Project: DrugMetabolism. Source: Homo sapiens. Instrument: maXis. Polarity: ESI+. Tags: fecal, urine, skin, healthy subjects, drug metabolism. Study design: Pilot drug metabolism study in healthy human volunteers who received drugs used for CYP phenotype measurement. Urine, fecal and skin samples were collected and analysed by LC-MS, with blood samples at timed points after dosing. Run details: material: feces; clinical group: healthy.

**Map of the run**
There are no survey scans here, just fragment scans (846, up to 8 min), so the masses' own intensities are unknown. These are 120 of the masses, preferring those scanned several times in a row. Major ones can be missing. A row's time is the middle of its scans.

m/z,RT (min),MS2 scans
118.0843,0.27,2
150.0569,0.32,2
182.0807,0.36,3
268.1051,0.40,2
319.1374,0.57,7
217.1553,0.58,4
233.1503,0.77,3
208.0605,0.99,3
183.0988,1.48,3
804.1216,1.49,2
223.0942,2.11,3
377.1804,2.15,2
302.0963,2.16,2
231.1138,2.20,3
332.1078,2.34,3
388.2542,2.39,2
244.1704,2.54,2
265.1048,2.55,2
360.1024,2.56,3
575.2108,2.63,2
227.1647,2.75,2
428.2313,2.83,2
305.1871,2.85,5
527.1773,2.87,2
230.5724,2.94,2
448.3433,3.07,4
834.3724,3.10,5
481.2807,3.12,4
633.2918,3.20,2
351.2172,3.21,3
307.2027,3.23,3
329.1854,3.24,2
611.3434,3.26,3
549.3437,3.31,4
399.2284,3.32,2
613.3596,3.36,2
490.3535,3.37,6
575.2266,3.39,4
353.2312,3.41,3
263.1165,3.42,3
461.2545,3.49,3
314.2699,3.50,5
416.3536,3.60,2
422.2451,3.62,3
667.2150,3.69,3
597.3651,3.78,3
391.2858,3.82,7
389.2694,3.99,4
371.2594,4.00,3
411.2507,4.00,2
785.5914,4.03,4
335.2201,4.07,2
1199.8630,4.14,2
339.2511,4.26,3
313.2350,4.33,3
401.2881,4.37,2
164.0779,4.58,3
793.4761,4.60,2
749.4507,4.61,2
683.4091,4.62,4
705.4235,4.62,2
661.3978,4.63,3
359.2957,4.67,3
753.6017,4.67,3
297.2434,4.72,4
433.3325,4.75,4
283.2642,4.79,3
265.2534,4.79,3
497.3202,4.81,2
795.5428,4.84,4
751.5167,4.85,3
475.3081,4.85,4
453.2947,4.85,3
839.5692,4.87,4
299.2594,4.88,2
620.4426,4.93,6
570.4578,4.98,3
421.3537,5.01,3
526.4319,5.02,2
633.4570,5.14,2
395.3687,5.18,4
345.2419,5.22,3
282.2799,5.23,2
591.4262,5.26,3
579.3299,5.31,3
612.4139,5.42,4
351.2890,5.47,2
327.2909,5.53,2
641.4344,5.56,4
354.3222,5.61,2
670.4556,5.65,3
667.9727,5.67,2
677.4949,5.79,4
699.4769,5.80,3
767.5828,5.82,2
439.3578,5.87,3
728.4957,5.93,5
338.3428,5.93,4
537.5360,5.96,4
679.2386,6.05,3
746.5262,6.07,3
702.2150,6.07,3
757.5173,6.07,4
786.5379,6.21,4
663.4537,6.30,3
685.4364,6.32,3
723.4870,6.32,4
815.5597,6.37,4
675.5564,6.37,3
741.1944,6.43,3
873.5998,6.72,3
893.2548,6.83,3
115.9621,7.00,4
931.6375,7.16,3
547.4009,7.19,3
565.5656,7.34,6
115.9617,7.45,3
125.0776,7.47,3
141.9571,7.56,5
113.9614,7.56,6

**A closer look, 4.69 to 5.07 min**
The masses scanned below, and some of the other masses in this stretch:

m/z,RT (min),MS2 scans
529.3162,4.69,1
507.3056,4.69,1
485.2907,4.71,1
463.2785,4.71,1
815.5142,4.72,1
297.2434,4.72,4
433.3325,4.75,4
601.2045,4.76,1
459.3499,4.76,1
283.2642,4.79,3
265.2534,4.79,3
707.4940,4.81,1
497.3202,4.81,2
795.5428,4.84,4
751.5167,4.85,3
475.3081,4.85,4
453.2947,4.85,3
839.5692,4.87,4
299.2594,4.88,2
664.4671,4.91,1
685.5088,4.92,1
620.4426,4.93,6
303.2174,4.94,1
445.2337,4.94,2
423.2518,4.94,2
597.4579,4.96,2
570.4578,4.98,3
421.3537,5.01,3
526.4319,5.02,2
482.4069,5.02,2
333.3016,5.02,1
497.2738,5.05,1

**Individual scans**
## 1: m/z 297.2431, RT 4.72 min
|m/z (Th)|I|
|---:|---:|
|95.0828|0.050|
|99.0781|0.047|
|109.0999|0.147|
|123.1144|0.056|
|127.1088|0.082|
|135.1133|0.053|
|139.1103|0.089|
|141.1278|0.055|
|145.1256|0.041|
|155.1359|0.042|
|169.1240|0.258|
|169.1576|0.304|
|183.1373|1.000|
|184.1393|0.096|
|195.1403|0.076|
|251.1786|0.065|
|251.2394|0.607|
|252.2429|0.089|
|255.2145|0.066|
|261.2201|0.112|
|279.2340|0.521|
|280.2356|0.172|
The ion is C18H33O3+. This scan alone may not settle the call. Confidence 0.95.
Peak formulas, by exact mass:
m/z 109.0999 C8H13+
m/z 139.1103 C9H15O+
m/z 141.1278 C9H17O+
m/z 169.1576 C11H21O+
m/z 183.1373 C11H19O2+
m/z 261.2201 C18H29O+ (loss of 2 H2O)

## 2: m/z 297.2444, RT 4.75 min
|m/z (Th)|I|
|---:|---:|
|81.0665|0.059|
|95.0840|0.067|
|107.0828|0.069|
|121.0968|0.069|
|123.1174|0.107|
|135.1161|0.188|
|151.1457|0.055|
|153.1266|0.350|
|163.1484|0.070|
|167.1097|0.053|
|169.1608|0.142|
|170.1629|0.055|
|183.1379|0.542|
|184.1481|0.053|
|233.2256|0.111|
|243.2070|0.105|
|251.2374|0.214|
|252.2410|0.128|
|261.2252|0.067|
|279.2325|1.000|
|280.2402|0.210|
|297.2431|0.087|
The ion is C18H33O3+. Confidence 1.00.
Peak formulas, by exact mass:
m/z 95.0840 C7H11+
m/z 123.1174 C9H15+
m/z 135.1161 C10H15+
m/z 151.1457 C11H19+
m/z 153.1266 C10H17O+
m/z 163.1484 C12H19+
m/z 183.1379 C11H19O2+
m/z 233.2256 C17H29+ (loss of CH2O2 + H2O)
m/z 243.2070 C18H27+ (loss of 3 H2O)
m/z 251.2374 C17H31O+ (loss of CH2O2)
m/z 279.2325 C18H31O2+ (loss of H2O)
m/z 297.2431 precursor

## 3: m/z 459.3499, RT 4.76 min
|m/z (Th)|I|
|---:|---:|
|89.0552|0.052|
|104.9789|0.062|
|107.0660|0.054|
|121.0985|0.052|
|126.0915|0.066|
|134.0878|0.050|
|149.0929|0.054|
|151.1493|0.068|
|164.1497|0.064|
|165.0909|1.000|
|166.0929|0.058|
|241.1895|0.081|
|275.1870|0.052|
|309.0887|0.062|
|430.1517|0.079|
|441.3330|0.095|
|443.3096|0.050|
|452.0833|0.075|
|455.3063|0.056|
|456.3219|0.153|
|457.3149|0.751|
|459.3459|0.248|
Likely formula C29H46O4 ([M+H]+, ion C29H47O4+). Confidence 0.77. Likely class: Prenol lipids. This scan alone may not settle the call.
Peak formulas, by exact mass:
m/z 165.0909 C10H13O2+
m/z 441.3330 C29H45O3+ (loss of H2O)
m/z 443.3096 C28H43O4+ (loss of CH4)
m/z 459.3459 precursor

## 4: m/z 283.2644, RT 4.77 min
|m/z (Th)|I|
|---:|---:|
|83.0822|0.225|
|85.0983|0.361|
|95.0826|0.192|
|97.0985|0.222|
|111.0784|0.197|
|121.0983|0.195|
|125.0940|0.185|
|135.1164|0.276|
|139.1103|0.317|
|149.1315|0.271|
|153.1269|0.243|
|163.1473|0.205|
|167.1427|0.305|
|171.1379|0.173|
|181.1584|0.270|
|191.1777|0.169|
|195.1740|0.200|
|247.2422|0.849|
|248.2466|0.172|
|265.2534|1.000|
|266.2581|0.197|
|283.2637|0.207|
The ion is C18H35O2+. Confidence 1.00. Likely class: Fatty Acyls.
Peak formulas, by exact mass:
m/z 111.0784 C7H11O+
m/z 125.0940 C8H13O+
m/z 135.1164 C10H15+
m/z 139.1103 C9H15O+
m/z 149.1315 C11H17+
m/z 153.1269 C10H17O+
m/z 167.1427 C11H19O+
m/z 171.1379 C10H19O2+
m/z 181.1584 C12H21O+
m/z 195.1740 C13H23O+ (loss of C5H12O)
m/z 247.2422 C18H31+ (loss of 2 H2O)
m/z 265.2534 C18H33O+ (loss of H2O)
m/z 283.2637 precursor

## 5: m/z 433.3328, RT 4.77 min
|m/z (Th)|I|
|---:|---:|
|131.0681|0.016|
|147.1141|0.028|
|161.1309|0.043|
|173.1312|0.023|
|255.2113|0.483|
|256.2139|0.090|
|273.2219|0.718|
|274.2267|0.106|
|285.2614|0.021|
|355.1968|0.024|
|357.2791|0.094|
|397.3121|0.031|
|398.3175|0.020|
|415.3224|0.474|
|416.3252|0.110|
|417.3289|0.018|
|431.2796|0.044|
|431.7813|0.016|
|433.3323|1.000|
The ion is C27H45O4+. Confidence 1.00.
Peak formulas, by exact mass:
m/z 161.1309 C12H17+
m/z 255.2113 C19H27+
m/z 273.2219 C19H29O+
m/z 357.2791 C24H37O2+ (loss of C3H8O2)
m/z 397.3121 C27H41O2+ (loss of 2 H2O)
m/z 415.3224 C27H43O3+ (loss of H2O)
m/z 433.3323 precursor

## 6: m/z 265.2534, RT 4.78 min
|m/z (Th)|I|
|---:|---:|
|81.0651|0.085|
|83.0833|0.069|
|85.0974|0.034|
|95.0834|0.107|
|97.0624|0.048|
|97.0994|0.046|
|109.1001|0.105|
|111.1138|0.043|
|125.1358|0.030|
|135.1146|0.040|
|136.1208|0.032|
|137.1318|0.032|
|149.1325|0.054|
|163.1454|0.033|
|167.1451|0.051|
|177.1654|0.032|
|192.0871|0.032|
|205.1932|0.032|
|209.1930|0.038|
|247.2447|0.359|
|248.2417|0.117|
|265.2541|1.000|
The ion is C18H33O+.

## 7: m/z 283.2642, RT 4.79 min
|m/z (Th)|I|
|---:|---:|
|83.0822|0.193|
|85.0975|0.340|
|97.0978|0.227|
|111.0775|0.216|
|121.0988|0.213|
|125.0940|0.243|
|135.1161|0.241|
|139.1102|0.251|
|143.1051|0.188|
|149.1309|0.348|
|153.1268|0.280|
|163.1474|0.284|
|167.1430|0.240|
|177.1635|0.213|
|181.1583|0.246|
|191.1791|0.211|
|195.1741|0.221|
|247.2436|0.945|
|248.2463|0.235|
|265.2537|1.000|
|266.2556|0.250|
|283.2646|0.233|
The ion is C18H35O2+. Confidence 1.00.
Peak formulas, by exact mass:
m/z 125.0940 C8H13O+
m/z 135.1161 C10H15+
m/z 139.1102 C9H15O+
m/z 143.1051 C8H15O2+
m/z 149.1309 C11H17+
m/z 153.1268 C10H17O+
m/z 167.1430 C11H19O+
m/z 181.1583 C12H21O+
m/z 195.1741 C13H23O+ (loss of C5H12O)
m/z 265.2537 C18H33O+ (loss of H2O)
m/z 283.2646 precursor

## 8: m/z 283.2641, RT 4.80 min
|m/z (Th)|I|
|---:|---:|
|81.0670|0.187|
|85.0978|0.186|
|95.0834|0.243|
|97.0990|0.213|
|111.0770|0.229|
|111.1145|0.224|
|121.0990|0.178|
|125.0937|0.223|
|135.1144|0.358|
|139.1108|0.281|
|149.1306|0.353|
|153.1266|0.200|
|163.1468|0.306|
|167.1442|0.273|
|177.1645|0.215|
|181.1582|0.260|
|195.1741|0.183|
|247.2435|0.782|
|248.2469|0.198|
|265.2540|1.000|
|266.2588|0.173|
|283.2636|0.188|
Probably FA 18:1, C18H34O2, as [M+H]+. Confidence 0.76.
Peak formulas, by exact mass:
m/z 95.0834 C7H11+
m/z 97.0990 C7H13+
m/z 121.0990 C9H13+
m/z 139.1108 C9H15O+
m/z 149.1306 C11H17+
m/z 153.1266 C10H17O+
m/z 181.1582 C12H21O+
m/z 195.1741 C13H23O+ (loss of C5H12O)
m/z 247.2435 C18H31+ (loss of 2 H2O)
m/z 265.2540 C18H33O+ (loss of H2O)
m/z 283.2636 precursor

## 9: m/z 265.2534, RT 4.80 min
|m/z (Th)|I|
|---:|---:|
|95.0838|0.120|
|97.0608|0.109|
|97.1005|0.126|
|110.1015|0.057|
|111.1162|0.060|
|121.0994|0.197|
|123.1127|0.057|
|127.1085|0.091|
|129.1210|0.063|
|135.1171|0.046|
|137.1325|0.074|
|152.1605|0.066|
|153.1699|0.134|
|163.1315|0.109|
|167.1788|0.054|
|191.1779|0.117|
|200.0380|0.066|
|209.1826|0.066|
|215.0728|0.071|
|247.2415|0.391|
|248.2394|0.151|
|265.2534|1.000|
Comes out with scan 8, and the two masses fit one molecule, C18H34O2, as [M+H]+ there and [M+H-H2O]+ here. So this ion is probably C18H33O+.
Peak formulas, by exact mass:
m/z 95.0838 C7H11+
m/z 97.1005 C7H13+
m/z 111.1162 C8H15+
m/z 121.0994 C9H13+
m/z 135.1171 C10H15+
m/z 137.1325 C10H17+
m/z 167.1788 C12H23+ (loss of C6H10O)
m/z 191.1779 C14H23+ (loss of C4H10O)
m/z 247.2415 C18H31+ (loss of H2O)
m/z 265.2534 precursor

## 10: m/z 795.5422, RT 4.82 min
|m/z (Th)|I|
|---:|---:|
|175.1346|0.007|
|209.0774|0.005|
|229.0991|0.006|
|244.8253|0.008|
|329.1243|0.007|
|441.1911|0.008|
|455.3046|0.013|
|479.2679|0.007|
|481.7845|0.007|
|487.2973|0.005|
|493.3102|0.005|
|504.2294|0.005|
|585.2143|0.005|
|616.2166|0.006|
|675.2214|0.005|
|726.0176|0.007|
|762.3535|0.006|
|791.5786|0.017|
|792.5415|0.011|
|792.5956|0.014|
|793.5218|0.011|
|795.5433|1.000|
Best ion formula, uncertain: C39H80NaO14+. This ion alone may not settle the call.

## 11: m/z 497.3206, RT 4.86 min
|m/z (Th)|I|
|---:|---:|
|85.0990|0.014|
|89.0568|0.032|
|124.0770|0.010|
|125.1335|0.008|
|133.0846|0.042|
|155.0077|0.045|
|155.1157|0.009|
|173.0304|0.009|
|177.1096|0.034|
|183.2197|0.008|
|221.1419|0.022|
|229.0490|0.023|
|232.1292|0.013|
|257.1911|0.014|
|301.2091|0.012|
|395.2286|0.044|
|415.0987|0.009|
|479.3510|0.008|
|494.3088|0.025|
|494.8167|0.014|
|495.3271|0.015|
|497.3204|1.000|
Small ions: 125.1335 C9H17+.

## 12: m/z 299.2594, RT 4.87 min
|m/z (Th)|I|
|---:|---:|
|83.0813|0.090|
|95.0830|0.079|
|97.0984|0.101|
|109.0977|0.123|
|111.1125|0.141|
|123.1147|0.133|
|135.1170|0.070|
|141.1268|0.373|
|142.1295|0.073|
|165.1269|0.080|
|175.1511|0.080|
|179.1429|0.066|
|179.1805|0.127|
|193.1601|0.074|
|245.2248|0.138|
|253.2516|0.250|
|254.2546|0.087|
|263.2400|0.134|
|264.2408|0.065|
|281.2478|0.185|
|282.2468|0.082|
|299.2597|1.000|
The ion is C18H35O3+. This scan alone may not settle the call.

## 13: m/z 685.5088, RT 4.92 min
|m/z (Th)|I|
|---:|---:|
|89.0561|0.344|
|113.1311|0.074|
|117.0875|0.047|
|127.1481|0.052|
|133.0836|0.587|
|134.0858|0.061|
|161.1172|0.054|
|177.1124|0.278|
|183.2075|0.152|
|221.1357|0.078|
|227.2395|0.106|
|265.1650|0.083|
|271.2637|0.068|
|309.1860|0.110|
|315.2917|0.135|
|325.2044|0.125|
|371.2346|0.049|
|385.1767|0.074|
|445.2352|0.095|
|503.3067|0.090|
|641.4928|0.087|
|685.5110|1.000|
[M+H]+ of C35H72O12; a weak lead is CCCCCCCCCCCCCOCCOCCOCCOCCOCCOCCOCCOCCOCCOCCOCCO or something close to it. Confidence 0.50.
Chance of each structure for C35H72O12 [M+H]+:
CCCCCCCCCCCCCOCCOCCOCCOCCOCCOCCOCCOCCOCCOCCOCCO (37%)
CC(C)CCCCCCCCCCOCCOCCOCCOCCOCCOCCOCCOCCOCCOCCOCCO (4%)
something else (59%)
Peak formulas, by exact mass:
m/z 113.1311 C8H17+
m/z 127.1481 C9H19+
m/z 133.0836 C6H13O3+
m/z 161.1172 C8H17O3+
m/z 177.1124 C8H17O4+
m/z 221.1357 C10H21O5+
m/z 265.1650 C12H25O6+
m/z 271.2637 C17H35O2+
m/z 309.1860 C21H25O2+
m/z 503.3067 C22H47O12+
m/z 685.5110 precursor

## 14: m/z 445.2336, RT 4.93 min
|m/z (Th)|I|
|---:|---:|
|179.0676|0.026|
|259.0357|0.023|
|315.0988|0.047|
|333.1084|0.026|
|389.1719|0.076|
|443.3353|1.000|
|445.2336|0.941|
Best ion formula, uncertain: C20H39NaO7P+.

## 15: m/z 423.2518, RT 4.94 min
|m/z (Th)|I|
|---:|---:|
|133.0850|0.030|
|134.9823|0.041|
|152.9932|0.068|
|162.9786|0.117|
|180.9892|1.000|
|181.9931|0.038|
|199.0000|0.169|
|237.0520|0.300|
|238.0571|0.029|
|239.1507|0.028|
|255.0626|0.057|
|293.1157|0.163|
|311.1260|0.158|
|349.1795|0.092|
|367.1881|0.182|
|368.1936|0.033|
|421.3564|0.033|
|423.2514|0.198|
Likely dibutyl 2-dibutoxyphosphorylbutanedioate, CCCCOC(=O)CC(C(=O)OCCCC)P(=O)(OCCCC)OCCCC (C20H39O7P, [M+H]+). Confidence 0.76.
Chance of each structure for C20H39O7P [M+H]+:
dibutyl 2-dibutoxyphosphorylbutanedioate, CCCCOC(=O)CC(C(=O)OCCCC)P(=O)(OCCCC)OCCCC (76%)
something else (24%)
Peak formulas, by exact mass:
m/z 134.9823 C3H4O4P+
m/z 152.9932 C3H6O5P+
m/z 162.9786 C4H4O5P+
m/z 180.9892 C4H6O6P+
m/z 237.0520 C8H14O6P+
m/z 255.0626 C8H16O7P+
m/z 293.1157 C12H22O6P+
m/z 311.1260 C12H24O7P+
m/z 349.1795 C16H30O6P+ (loss of C4H10O)
m/z 367.1881 C16H32O7P+ (loss of C4H8)
m/z 423.2514 precursor

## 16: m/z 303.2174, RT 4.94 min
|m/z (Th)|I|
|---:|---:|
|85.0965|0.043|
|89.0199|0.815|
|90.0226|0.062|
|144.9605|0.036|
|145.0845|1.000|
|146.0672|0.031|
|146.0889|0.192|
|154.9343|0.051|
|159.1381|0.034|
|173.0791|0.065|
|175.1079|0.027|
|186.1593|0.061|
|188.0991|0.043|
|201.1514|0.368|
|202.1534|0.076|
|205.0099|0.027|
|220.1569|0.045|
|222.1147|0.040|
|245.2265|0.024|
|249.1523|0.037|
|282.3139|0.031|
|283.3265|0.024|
The ion is C16H31O5+. This scan alone may not settle the call. Some main peaks are unassigned, so the spectrum may be mixed.

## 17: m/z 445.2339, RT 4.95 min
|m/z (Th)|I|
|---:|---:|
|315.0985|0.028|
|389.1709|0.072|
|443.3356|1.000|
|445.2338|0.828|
Comes out with scan 15, and together they fit one molecule, C20H39O7P, as [M+H]+ there and [M+Na]+ here. That would make the ion C20H39NaO7P+.

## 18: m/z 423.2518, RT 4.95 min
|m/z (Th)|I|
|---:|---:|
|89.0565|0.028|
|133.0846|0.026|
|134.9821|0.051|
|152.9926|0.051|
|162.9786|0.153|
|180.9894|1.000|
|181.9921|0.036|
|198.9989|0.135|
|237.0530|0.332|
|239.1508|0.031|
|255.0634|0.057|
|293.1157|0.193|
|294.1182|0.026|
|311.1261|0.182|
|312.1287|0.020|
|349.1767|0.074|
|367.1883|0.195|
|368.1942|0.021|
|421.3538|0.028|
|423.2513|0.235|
Likely dibutyl 2-dibutoxyphosphorylbutanedioate, CCCCOC(=O)CC(C(=O)OCCCC)P(=O)(OCCCC)OCCCC (C20H39O7P, [M+H]+). Confidence 0.76.
Chance of each structure for C20H39O7P [M+H]+:
dibutyl 2-dibutoxyphosphorylbutanedioate, CCCCOC(=O)CC(C(=O)OCCCC)P(=O)(OCCCC)OCCCC (76%)
something else (24%)
Peak formulas, by exact mass:
m/z 134.9821 C3H4O4P+
m/z 152.9926 C3H6O5P+
m/z 162.9786 C4H4O5P+
m/z 180.9894 C4H6O6P+
m/z 198.9989 C4H8O7P+
m/z 237.0530 C8H14O6P+
m/z 255.0634 C8H16O7P+
m/z 293.1157 C12H22O6P+
m/z 311.1261 C12H24O7P+
m/z 349.1767 C16H30O6P+ (loss of C4H10O)
m/z 367.1883 C16H32O7P+ (loss of C4H8)
m/z 423.2513 precursor

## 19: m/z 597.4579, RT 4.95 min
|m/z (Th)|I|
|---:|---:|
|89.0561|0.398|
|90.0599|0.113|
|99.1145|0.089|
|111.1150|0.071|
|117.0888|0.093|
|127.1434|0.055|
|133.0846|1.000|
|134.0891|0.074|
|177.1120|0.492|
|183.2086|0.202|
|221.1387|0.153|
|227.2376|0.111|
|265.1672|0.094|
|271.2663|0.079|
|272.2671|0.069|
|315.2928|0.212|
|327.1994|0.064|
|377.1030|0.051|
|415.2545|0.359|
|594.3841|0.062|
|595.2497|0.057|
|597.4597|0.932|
Likely formula C31H64O10 ([M+H]+, ion C31H65O10+). Confidence 0.81.
Chance of each structure for C31H64O10 [M+H]+:
CCCCCCCCCCCCCOCCOCCOCCOCCOCCOCCOCCOCCOCCO (35%)
CCCCCCCCCCC(C)COCCOCCOCCOCCOCCOCCOCCOCCOCCO (4%)
CC(C)CCCCCCCCCCOCCOCCOCCOCCOCCOCCOCCOCCOCCO (4%)
CCCCCCCC(CCCCC)OCCOCCOCCOCCOCCOCCOCCOCCOCCO (3%)
something else (54%)
Peak formulas, by exact mass:
m/z 111.1150 C8H15+
m/z 117.0888 C6H13O2+
m/z 133.0846 C6H13O3+
m/z 177.1120 C8H17O4+
m/z 183.2086 C13H27+
m/z 221.1387 C10H21O5+
m/z 227.2376 C15H31O+
m/z 327.1994 C14H31O8+
m/z 415.2545 C18H39O10+
m/z 597.4597 precursor

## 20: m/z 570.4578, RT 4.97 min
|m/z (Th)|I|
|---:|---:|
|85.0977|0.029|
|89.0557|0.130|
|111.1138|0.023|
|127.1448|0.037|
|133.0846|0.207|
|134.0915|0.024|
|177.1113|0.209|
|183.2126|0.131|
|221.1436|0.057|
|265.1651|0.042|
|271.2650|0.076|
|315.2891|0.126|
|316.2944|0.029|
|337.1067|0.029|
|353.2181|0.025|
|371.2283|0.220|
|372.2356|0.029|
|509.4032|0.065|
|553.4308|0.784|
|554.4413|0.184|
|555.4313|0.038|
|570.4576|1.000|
Likely formula C29H60O9 ([M+NH4]+, ion C29H64NO9+). This scan alone may not settle the call. Confidence 0.92.
Chance of each structure for C29H60O9 [M+NH4]+:
CCCCCCCCCCCCCOCCOCCOCCOCCOCCOCCOCCOCCO (25%)
CC(C)CCCCCCCCCCOCCOCCOCCOCCOCCOCCOCCOCCO (9%)
something else (66%)
Peak formulas, by exact mass:
m/z 133.0846 C6H13O3+
m/z 177.1113 C8H17O4+
m/z 265.1651 C12H25O6+
m/z 371.2283 C16H35O9+
m/z 509.4032 C27H57O8+ (loss of C2H7NO)
m/z 553.4308 C29H61O9+ (loss of NH3)
m/z 570.4576 precursor

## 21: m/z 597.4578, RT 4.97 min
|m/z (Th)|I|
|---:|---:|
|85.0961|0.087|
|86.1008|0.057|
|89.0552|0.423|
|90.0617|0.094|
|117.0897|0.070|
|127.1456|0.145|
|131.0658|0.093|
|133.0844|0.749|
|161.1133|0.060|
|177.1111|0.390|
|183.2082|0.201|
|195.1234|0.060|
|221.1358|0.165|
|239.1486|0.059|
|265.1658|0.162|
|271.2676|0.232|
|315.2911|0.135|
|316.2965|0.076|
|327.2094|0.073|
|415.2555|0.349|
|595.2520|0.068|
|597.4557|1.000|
Likely formula C31H64O10 ([M+H]+, ion C31H65O10+). Confidence 0.82.
Chance of each structure for C31H64O10 [M+H]+:
CCCCCCCCCCCCCOCCOCCOCCOCCOCCOCCOCCOCCOCCO (35%)
CCCCCCCCCCC(C)COCCOCCOCCOCCOCCOCCOCCOCCOCCO (4%)
CC(C)CCCCCCCCCCOCCOCCOCCOCCOCCOCCOCCOCCOCCO (4%)
CCCCCCCC(CCCCC)OCCOCCOCCOCCOCCOCCOCCOCCOCCO (3%)
something else (54%)
Peak formulas, by exact mass:
m/z 117.0897 C6H13O2+
m/z 133.0844 C6H13O3+
m/z 177.1111 C8H17O4+
m/z 183.2082 C13H27+
m/z 195.1234 C8H19O5+
m/z 221.1358 C10H21O5+
m/z 239.1486 C10H23O6+
m/z 265.1658 C12H25O6+
m/z 315.2911 C19H39O3+
m/z 415.2555 C18H39O10+
m/z 597.4557 precursor

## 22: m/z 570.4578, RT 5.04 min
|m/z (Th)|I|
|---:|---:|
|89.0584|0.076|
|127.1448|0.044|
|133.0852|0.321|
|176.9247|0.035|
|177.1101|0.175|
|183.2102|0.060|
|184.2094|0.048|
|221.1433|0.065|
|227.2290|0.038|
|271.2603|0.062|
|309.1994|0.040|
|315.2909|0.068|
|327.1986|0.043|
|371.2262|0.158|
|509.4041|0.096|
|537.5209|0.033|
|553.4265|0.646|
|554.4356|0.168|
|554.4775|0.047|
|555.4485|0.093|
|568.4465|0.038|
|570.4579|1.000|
Likely formula C29H60O9 ([M+NH4]+, ion C29H64NO9+). Confidence 0.92. Likely class: Organooxygen compounds.
Chance of each structure for C29H60O9 [M+NH4]+:
CCCCCCCCCCCCCOCCOCCOCCOCCOCCOCCOCCOCCO (33%)
CC(C)CCCCCCCCCCOCCOCCOCCOCCOCCOCCOCCOCCO (7%)
something else (60%)
Peak formulas, by exact mass:
m/z 89.0584 C4H9O2+
m/z 133.0852 C6H13O3+
m/z 177.1101 C8H17O4+
m/z 183.2102 C13H27+
m/z 271.2603 C17H35O2+
m/z 327.1986 C14H31O8+
m/z 371.2262 C16H35O9+
m/z 509.4041 C27H57O8+ (loss of C2H7NO)
m/z 553.4265 C29H61O9+ (loss of NH3)
m/z 570.4579 precursor

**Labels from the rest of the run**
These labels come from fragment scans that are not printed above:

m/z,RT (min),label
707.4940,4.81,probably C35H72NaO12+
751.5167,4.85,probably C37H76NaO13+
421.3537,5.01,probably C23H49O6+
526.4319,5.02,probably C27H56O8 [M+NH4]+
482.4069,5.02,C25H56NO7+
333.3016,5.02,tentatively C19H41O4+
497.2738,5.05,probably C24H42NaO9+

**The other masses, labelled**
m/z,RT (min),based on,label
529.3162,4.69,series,"probably a PEG-type polymer or detergent, in a series 44.026 Da apart in neutral mass"
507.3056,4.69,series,"probably a PEG-type polymer or detergent, in a series 44.026 Da apart in neutral mass"
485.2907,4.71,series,"probably a PEG-type polymer or detergent, in a series 44.026 Da apart in neutral mass"
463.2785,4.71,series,"probably a PEG-type polymer or detergent, in a series 44.026 Da apart in neutral mass"
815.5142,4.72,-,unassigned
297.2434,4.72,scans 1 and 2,probably C18H33O3+
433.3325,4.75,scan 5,C27H45O4+
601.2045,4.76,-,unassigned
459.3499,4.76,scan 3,probably C29H46O4 [M+H]+
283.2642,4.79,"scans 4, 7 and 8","likely FA 18:1, C18H34O2 [M+H]+"
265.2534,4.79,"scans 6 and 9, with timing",probably [M+H-H2O]+ of the molecule that gives 283.2642 (likely FA 18:1)
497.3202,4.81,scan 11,unassigned
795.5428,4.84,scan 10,tentatively C39H80NaO14+
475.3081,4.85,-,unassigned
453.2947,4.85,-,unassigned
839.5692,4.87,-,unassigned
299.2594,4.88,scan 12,probably C18H35O3+
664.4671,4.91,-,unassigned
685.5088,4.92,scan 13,"tentatively CCCCCCCCCCCCCOCCOCCOCCOCCOCCOCCOCCOCCOCCOCCOCCO or an isomer, C35H72O12 [M+H]+, usually a lab contaminant"
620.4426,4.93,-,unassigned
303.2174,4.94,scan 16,probably C16H31O5+ (the spectrum may be mixed)
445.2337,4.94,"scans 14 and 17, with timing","probably [M+Na]+ of the molecule that gives 423.2518 (likely dibutyl 2-dibutoxyphosphorylbutanedioate), usually a lab contaminant"
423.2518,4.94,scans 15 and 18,"likely dibutyl 2-dibutoxyphosphorylbutanedioate, C20H39O7P [M+H]+, usually a lab contaminant"
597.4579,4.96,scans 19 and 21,probably C31H64O10 [M+H]+
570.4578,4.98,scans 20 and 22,probably C29H60O9 [M+NH4]+

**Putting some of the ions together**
- At 4.79 min, 2 masses probably come from one molecule, likely FA 18:1 (C18H34O2): 283.2642 [M+H]+ and 265.2534 [M+H-H2O]+.
- At 4.94 min, 2 masses probably come from one molecule, likely dibutyl 2-dibutoxyphosphorylbutanedioate (C20H39O7P), usually a lab contaminant: 423.2518 [M+H]+ and 445.2337 [M+Na]+.